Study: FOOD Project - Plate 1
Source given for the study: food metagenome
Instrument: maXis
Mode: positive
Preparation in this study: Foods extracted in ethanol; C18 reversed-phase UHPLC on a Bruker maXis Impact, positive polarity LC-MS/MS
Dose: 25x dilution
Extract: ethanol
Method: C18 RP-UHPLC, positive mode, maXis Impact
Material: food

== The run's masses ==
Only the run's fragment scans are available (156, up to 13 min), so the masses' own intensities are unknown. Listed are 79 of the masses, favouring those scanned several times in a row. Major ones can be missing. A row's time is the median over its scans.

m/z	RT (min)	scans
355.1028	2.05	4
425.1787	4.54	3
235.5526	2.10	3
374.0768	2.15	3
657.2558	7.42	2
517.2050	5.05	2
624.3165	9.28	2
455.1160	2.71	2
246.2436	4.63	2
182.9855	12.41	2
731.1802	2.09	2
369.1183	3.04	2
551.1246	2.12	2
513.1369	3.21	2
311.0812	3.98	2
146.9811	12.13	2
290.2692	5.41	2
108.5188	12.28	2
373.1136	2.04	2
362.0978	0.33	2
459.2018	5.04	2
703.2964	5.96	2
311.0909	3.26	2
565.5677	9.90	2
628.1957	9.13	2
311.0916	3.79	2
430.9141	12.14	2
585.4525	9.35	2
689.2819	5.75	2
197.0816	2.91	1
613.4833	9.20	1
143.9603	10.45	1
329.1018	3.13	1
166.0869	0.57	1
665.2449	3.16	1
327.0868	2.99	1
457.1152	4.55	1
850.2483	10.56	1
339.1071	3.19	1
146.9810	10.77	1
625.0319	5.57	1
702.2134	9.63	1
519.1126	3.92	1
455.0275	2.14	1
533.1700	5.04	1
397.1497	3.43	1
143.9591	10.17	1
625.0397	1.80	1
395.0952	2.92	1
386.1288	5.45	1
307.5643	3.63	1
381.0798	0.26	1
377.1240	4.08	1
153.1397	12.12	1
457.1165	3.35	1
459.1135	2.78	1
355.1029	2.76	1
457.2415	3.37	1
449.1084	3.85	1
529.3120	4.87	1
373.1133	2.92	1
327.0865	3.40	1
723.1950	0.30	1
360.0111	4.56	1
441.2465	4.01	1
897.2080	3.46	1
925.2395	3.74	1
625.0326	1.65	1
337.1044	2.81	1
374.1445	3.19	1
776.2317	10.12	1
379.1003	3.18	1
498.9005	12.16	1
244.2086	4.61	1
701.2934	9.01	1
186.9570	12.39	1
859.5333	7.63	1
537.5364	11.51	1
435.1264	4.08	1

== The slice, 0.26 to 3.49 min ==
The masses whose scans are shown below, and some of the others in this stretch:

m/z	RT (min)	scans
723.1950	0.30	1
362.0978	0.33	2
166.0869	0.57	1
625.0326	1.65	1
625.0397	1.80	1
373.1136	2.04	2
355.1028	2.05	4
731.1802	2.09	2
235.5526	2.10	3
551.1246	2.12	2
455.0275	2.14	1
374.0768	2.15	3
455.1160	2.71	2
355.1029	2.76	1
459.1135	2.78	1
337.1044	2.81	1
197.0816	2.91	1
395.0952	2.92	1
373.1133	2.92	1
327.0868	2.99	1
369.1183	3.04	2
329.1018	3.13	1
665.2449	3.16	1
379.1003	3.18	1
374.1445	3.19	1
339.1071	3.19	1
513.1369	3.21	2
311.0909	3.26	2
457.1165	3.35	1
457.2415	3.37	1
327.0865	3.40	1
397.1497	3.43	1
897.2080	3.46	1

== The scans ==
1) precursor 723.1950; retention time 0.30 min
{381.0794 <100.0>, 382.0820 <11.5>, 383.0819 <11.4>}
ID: Candidate ion formulas, none certain: C27H40NaO21+ 0.37.

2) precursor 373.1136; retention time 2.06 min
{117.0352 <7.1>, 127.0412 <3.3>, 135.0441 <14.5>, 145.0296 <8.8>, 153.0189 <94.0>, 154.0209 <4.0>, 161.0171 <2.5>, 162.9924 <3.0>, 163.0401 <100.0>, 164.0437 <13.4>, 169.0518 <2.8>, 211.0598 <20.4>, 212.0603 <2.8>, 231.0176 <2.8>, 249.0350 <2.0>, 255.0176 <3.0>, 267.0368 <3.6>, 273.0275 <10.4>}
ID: Best ion formula, uncertain: C16H21O10+. Confidence 0.80.
Structure candidates for C16H20O10 [M+H]+, most likely first:
  O=C(C=Cc1ccc(O)c(O)c1)OCC(O)C1OC(O)(CO)C(O)C1O (0.10)
  O=C(C=Cc1ccc(O)c(O)c1)C(O)C(O)C(O)C(O)C(O)C(=O)CO (0.05)
  none of these (0.85)
Peak formulas, by exact mass:
  135.0441 C8H7O2+
  145.0296 C9H5O2+
  153.0189 C7H5O4+
  163.0401 C9H7O3+
  211.0598 C10H11O5+

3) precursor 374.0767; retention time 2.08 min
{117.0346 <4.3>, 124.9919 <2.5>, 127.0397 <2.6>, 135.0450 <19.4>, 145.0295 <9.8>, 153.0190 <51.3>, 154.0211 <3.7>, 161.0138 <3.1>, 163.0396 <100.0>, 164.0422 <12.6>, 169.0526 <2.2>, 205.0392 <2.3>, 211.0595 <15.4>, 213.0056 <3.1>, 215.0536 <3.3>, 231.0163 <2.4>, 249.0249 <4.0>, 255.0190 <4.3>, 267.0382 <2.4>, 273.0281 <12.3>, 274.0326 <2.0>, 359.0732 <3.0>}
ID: Candidate ion formulas, none certain: C15H15F3N3O3S+ 0.70. Top candidate: [M+H]+ of C15H14F3N3O3S. Under C15H15F3N3O3S+: assigned ions: 255.0190 C11H6F3N2S+, 153.0190 C5H7F2OS+.

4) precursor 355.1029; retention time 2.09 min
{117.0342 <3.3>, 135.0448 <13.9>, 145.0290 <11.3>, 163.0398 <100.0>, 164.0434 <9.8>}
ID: Neutral formula C16H18O9 ([M+H]+); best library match Chlorogenic Acid, SMILES O=C(C=Cc1ccc(O)c(O)c1)OC1CC(O)(C(=O)O)CC(O)C1O. Alternative with the same formula: Cryptochlorogenic acid (O=C(C=Cc1ccc(O)c(O)c1)OC1C(O)CC(O)(C(=O)O)CC1O). (Organic oxygen compounds > Organooxygen compounds).
Peak formulas, by exact mass:
  117.0342 C8H5O+
  135.0448 C8H7O2+
  145.0290 C9H5O2+
  163.0398 C9H7O3+

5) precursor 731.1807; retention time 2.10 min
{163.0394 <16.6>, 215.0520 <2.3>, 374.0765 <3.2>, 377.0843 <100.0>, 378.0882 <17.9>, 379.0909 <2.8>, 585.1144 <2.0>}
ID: Elutes with scan 4, and together they fit one molecule, C16H18O9, as [M+H]+ there and [2M+Na]+ here. That would make the ion C32H36NaO18+.
Peak formulas, by exact mass:
  163.0394 C9H7O3+
  377.0843 C16H18NaO9+

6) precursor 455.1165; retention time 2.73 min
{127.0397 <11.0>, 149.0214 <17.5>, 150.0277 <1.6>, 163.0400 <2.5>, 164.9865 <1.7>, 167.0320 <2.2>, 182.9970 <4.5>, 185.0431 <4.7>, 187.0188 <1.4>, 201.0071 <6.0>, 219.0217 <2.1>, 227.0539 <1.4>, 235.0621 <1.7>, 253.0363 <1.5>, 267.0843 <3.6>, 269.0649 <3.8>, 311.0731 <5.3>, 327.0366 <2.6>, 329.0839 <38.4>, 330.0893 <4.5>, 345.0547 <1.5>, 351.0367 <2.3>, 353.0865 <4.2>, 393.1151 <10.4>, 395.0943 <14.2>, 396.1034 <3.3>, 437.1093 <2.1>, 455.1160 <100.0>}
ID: [M+Na]+ of C18H24O12. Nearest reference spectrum Licoagroside B, Cc1occc(=O)c1OC1OC(COC(=O)CC(C)(O)CC(=O)O)C(O)C(O)C1O; the fit is partial, so an isomer is as likely. Compound class: Lipids and lipid-like molecules > Saccharolipids.
Peak formulas, by exact mass:
  127.0397 C6H7O3+
  149.0214 C6H6NaO3+
  185.0431 C6H10NaO5+
  267.0843 C11H16NaO6+
  311.0731 C12H16NaO8+
  329.0839 C12H18NaO9+
  393.1151 C17H22NaO9+
  395.0943 C16H20NaO10+
  455.1160 C18H24NaO12+ precursor

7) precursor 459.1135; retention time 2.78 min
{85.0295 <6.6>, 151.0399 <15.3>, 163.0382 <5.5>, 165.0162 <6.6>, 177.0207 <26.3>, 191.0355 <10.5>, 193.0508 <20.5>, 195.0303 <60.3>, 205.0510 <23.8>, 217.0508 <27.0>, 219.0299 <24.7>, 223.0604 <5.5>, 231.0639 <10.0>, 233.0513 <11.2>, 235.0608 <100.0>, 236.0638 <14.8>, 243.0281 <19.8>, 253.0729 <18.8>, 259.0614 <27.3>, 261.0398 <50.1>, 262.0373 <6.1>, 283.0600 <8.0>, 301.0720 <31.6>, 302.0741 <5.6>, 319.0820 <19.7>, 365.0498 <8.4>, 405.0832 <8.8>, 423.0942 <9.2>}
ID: Best ion formula, uncertain: C19H23O13+. Confidence 0.70.
Peak formulas, by exact mass:
  85.0295 C4H5O2+
  151.0399 C8H7O3+
  163.0382 C9H7O3+
  193.0508 C10H9O4+
  195.0303 C9H7O5+
  205.0510 C11H9O4+
  217.0508 C12H9O4+
  219.0299 C11H7O5+
  223.0604 C11H11O5+
  235.0608 C12H11O5+
  243.0281 C13H7O5+
  259.0614 C14H11O5+
  261.0398 C13H9O6+
  283.0600 C16H11O5+
  301.0720 C16H13O6+
  319.0820 C16H15O7+
  365.0498 C16H13O10+
  405.0832 C19H17O10+
  423.0942 C19H19O11+

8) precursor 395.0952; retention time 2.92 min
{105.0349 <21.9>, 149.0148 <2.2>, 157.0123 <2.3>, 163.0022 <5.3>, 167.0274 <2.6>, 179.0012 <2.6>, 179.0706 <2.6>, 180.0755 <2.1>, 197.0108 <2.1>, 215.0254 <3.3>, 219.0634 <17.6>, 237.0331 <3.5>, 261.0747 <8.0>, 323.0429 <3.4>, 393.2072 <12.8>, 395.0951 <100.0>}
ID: The ion is C16H20NaO10+.

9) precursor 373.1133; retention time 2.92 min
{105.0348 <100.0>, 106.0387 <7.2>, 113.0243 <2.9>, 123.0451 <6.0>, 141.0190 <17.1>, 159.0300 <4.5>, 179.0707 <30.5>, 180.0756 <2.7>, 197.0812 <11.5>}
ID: [M+H]+ of 6-(3-benzoyloxy-2-hydroxypropoxy)-3,4,5-trihydroxyoxane-2-carboxylic acid (C16H20O10); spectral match. O=C(OCC(O)COC1OC(C(=O)O)C(O)C(O)C1O)c1ccccc1 A positional isomer or stereoisomer could give the same spectrum. Class: Organooxygen compounds.
Peak formulas, by exact mass:
  123.0451 C7H7O2+
  141.0190 C6H5O4+
  159.0300 C6H7O5+
  179.0707 C10H11O3+
  197.0812 C10H13O4+

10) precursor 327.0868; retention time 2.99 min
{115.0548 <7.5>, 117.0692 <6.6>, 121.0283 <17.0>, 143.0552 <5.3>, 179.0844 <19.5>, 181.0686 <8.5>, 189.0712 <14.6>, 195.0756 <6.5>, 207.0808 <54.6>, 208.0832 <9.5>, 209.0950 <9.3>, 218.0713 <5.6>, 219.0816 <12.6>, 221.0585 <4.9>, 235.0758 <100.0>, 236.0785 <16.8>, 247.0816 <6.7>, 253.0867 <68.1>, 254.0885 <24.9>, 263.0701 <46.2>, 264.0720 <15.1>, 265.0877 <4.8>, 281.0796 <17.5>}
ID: Likely formula C18H14O6 ([M+H]+, ion C18H15O6+). Confidence 0.95.
Structure candidates for C18H14O6 [M+H]+, most likely first:
  O=C1OC(c2ccc(O)cc2)C(C(=O)O)C1=Cc1ccc(O)cc1 (0.11)
  O=C(O)C=Cc1ccc2c(c1)C(C(=O)O)C(c1ccc(O)cc1)O2 (0.06)
  none of these (0.83)
Peak formulas, by exact mass:
  115.0548 C9H7+
  117.0692 C9H9+
  121.0283 C7H5O2+
  189.0712 C15H9+
  207.0808 C15H11O+
  209.0950 C15H13O+
  219.0816 C16H11O+
  221.0585 C15H9O2+
  235.0758 C16H11O2+
  253.0867 C16H13O3+
  263.0701 C17H11O3+
  265.0877 C17H13O3+
  281.0796 C17H13O4+

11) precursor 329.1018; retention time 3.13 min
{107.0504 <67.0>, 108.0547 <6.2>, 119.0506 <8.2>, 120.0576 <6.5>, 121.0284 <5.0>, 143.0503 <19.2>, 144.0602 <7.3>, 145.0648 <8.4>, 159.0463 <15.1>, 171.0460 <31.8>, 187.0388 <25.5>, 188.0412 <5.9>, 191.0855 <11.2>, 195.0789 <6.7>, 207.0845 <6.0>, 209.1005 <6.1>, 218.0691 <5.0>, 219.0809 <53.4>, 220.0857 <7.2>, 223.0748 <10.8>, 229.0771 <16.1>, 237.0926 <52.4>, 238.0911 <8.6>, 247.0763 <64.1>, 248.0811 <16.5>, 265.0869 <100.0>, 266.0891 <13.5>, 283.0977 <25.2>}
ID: Likely formula C18H16O6 ([M+H]+, ion C18H17O6+). Confidence 0.98.
Peak formulas, by exact mass:
  121.0284 C7H5O2+
  143.0503 C10H7O+
  145.0648 C10H9O+
  187.0388 C11H7O3+
  191.0855 C15H11+
  219.0809 C16H11O+
  223.0748 C15H11O2+
  237.0926 C16H13O2+
  247.0763 C17H11O2+
  265.0869 C17H13O3+
  283.0977 C17H15O4+

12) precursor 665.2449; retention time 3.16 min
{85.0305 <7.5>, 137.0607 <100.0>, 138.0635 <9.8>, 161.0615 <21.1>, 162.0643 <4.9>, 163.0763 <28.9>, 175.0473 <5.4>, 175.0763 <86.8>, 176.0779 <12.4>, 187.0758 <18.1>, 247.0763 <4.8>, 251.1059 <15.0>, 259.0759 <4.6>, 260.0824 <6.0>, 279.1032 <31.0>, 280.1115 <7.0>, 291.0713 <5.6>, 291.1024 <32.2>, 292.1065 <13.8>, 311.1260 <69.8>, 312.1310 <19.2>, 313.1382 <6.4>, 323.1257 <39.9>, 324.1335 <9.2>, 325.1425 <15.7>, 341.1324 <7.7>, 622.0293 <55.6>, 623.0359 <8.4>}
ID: Tentatively COc1cc(C2Oc3c(OC)cc(C=CCOC4OC(CO)C(O)C(O)C4O)cc3C2CO)ccc1OC1OC(CO)C(O)C(O)C1O or a related isomer (C32H42O16, [M+H-H2O]+). Confidence 0.52. Class: 2-arylbenzofuran flavonoids.
Peak formulas, by exact mass:
  137.0607 C8H9O2+
  163.0763 C10H11O2+
  175.0763 C11H11O2+
  187.0758 C12H11O2+
  247.0763 C17H11O2+
  251.1059 C17H15O2+
  259.0759 C18H11O2+
  279.1032 C18H15O3+
  291.0713 C11H15O9+
  291.1024 C19H15O3+
  311.1260 C19H19O4+
  325.1425 C20H21O4+
  341.1324 C27H17+

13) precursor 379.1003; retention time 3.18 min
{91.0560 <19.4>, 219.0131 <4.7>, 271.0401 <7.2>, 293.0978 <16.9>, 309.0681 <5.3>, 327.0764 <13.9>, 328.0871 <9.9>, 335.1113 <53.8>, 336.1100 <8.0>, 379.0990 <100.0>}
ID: Tentatively O=C(O)CC(=O)OCC1OC(OCc2ccccc2)C(O)C(O)C1O or a related isomer (C16H20O9, [M+Na]+).

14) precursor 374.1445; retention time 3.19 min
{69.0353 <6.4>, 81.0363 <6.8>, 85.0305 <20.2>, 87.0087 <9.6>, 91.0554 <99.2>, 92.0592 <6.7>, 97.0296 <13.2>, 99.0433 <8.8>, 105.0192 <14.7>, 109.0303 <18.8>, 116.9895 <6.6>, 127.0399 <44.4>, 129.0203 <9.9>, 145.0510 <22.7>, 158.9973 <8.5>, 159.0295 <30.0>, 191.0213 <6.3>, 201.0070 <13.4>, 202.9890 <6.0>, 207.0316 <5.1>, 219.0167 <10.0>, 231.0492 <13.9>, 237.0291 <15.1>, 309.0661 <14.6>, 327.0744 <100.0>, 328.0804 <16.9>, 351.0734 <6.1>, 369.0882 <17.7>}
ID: Appears at about the same time as scan 13, and the two masses fit one molecule, C16H20O9, as [M+Na]+ there and [M+NH4]+ here. So this ion is probably C16H24NO9+.

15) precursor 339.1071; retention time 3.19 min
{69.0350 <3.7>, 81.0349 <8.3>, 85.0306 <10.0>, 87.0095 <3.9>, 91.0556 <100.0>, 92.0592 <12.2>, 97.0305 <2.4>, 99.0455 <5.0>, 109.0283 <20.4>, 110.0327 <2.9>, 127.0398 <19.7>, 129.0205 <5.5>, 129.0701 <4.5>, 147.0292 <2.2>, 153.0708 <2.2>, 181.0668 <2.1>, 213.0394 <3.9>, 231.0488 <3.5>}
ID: Best ion formula, uncertain: C16H19O8+. This scan alone may not settle the call.

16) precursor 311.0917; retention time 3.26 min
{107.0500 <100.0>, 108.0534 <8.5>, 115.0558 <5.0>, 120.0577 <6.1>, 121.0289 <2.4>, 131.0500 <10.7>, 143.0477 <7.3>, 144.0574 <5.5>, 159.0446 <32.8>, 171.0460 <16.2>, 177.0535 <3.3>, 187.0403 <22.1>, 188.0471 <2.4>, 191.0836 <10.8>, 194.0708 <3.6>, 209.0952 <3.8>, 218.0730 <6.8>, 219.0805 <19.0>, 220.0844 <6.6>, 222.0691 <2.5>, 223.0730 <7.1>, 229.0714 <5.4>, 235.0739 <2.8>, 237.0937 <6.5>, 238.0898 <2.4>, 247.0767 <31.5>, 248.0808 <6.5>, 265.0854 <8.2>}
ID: Likely formula C18H14O5 ([M+H]+, ion C18H15O5+). Confidence 0.80.
Peak formulas, by exact mass:
  107.0500 C7H7O+
  131.0500 C9H7O+
  159.0446 C10H7O2+
  187.0403 C11H7O3+
  219.0805 C16H11O+
  247.0767 C17H11O2+
  265.0854 C17H13O3+

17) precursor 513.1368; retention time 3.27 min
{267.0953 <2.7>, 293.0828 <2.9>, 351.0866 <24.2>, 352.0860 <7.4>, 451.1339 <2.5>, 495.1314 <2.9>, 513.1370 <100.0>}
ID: Best ion formula, uncertain: C24H26NaO11+. Confidence 0.72.
Peak formulas, by exact mass:
  451.1339 C23H24NaO8+
  513.1370 C24H26NaO11+ precursor

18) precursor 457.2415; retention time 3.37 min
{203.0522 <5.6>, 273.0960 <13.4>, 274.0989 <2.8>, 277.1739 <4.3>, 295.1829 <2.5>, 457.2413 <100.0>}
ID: Likely formula C21H38O9 ([M+Na]+, ion C21H38NaO9+). Confidence 0.96.
Peak formulas, by exact mass:
  203.0522 C6H12NaO6+
  457.2413 C21H38NaO9+ precursor

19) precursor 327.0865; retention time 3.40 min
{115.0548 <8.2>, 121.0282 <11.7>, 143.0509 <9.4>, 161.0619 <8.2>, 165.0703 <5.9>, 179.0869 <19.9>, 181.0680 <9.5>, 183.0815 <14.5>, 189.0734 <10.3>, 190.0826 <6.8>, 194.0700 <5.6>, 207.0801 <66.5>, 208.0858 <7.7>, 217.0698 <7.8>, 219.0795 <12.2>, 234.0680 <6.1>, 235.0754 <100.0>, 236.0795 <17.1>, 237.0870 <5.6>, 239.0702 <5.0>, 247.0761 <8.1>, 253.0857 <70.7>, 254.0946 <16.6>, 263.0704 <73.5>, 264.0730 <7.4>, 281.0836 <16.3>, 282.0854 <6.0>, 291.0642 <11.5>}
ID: Likely formula C18H14O6 ([M+H]+, ion C18H15O6+). Confidence 0.96.
Structure candidates for C18H14O6 [M+H]+, most likely first:
  O=C1OC(c2ccc(O)cc2)C(C(=O)O)C1=Cc1ccc(O)cc1 (0.11)
  O=C(O)C=Cc1ccc2c(c1)C(C(=O)O)C(c1ccc(O)cc1)O2 (0.06)
  none of these (0.83)
Peak formulas, by exact mass:
  115.0548 C9H7+
  121.0282 C7H5O2+
  165.0703 C13H9+
  179.0869 C14H11+
  183.0815 C13H11O+
  207.0801 C15H11O+
  219.0795 C16H11O+
  235.0754 C16H11O2+
  239.0702 C15H11O3+
  247.0761 C17H11O2+
  253.0857 C16H13O3+
  254.0946 C16H14O3+•
  263.0704 C17H11O3+
  291.0642 C18H11O4+

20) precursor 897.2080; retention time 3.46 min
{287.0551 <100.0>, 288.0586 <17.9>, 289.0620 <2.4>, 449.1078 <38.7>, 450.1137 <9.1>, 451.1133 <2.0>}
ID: The ion is C42H41O22+. Confidence 0.94. Class: Flavonoids.
Peak formulas, by exact mass:
  287.0551 C15H11O6+
  449.1078 C21H21O11+

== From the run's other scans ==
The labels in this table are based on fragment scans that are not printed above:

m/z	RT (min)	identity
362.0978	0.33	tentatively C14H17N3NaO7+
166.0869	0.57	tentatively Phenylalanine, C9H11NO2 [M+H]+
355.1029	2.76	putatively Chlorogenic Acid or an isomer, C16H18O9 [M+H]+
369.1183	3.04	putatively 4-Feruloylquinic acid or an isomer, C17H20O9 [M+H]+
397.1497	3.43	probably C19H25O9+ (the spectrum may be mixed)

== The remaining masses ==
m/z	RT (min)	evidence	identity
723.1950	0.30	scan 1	unassigned
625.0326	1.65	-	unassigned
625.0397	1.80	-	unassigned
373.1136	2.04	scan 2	tentatively C16H21O10+
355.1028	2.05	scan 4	putatively Chlorogenic Acid or an isomer, C16H18O9 [M+H]+
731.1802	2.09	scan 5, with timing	probably [2M+Na]+ of the molecule that gives 355.1028 (putatively Chlorogenic Acid or an isomer)
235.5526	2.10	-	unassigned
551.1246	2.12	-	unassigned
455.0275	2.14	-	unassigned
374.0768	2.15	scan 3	unassigned
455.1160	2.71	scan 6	tentatively Licoagroside B or an isomer, C18H24O12 [M+Na]+
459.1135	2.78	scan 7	tentatively C19H23O13+
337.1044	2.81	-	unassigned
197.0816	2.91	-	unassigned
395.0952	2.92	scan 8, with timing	probably [M+Na]+ of the molecule that gives 373.1133 (C16H20O10)
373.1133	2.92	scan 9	putatively 6-(3-benzoyloxy-2-hydroxypropoxy)-3,4,5-trihydroxyoxane-2-carboxylic acid or an isomer, C16H20O10 [M+H]+
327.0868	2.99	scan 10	probably C18H14O6 [M+H]+
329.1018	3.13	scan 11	probably C18H16O6 [M+H]+
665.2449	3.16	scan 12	tentatively COc1cc(C2Oc3c(OC)cc(C=CCOC4OC(CO)C(O)C(O)C4O)cc3C2CO)ccc1OC1OC(CO)C(O)C(O)C1O or an isomer, C32H42O16 [M+H-H2O]+
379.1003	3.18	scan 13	tentatively O=C(O)CC(=O)OCC1OC(OCc2ccccc2)C(O)C(O)C1O or an isomer, C16H20O9 [M+Na]+
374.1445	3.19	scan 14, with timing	probably [M+NH4]+ of the molecule that gives 379.1003 (tentatively O=C(O)CC(=O)OCC1OC(OCc2ccccc2)C(O)C(O)C1O or an isomer)
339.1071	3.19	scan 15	tentatively C16H19O8+
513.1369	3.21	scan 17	tentatively C24H26NaO11+
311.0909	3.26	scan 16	probably C18H14O5 [M+H]+
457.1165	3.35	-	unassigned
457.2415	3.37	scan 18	probably C21H38O9 [M+Na]+
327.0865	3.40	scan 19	probably C18H14O6 [M+H]+
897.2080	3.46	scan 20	C42H41O22+

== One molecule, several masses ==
- At 2.05 min, 2 masses probably come from one molecule, putatively Chlorogenic Acid or an isomer (C16H18O9): 355.1028 [M+H]+ and 731.1802 [2M+Na]+.
- At 2.92 min, 2 masses probably come from one molecule, putatively 6-(3-benzoyloxy-2-hydroxypropoxy)-3,4,5-trihydroxyoxane-2-carboxylic acid or an isomer (C16H20O10): 373.1133 [M+H]+ and 395.0952 [M+Na]+.
- At 3.18 min, 2 masses probably come from one molecule, tentatively O=C(O)CC(=O)OCC1OC(OCc2ccccc2)C(O)C(O)C1O or an isomer (C16H20O9): 379.1003 [M+Na]+ and 374.1445 [M+NH4]+.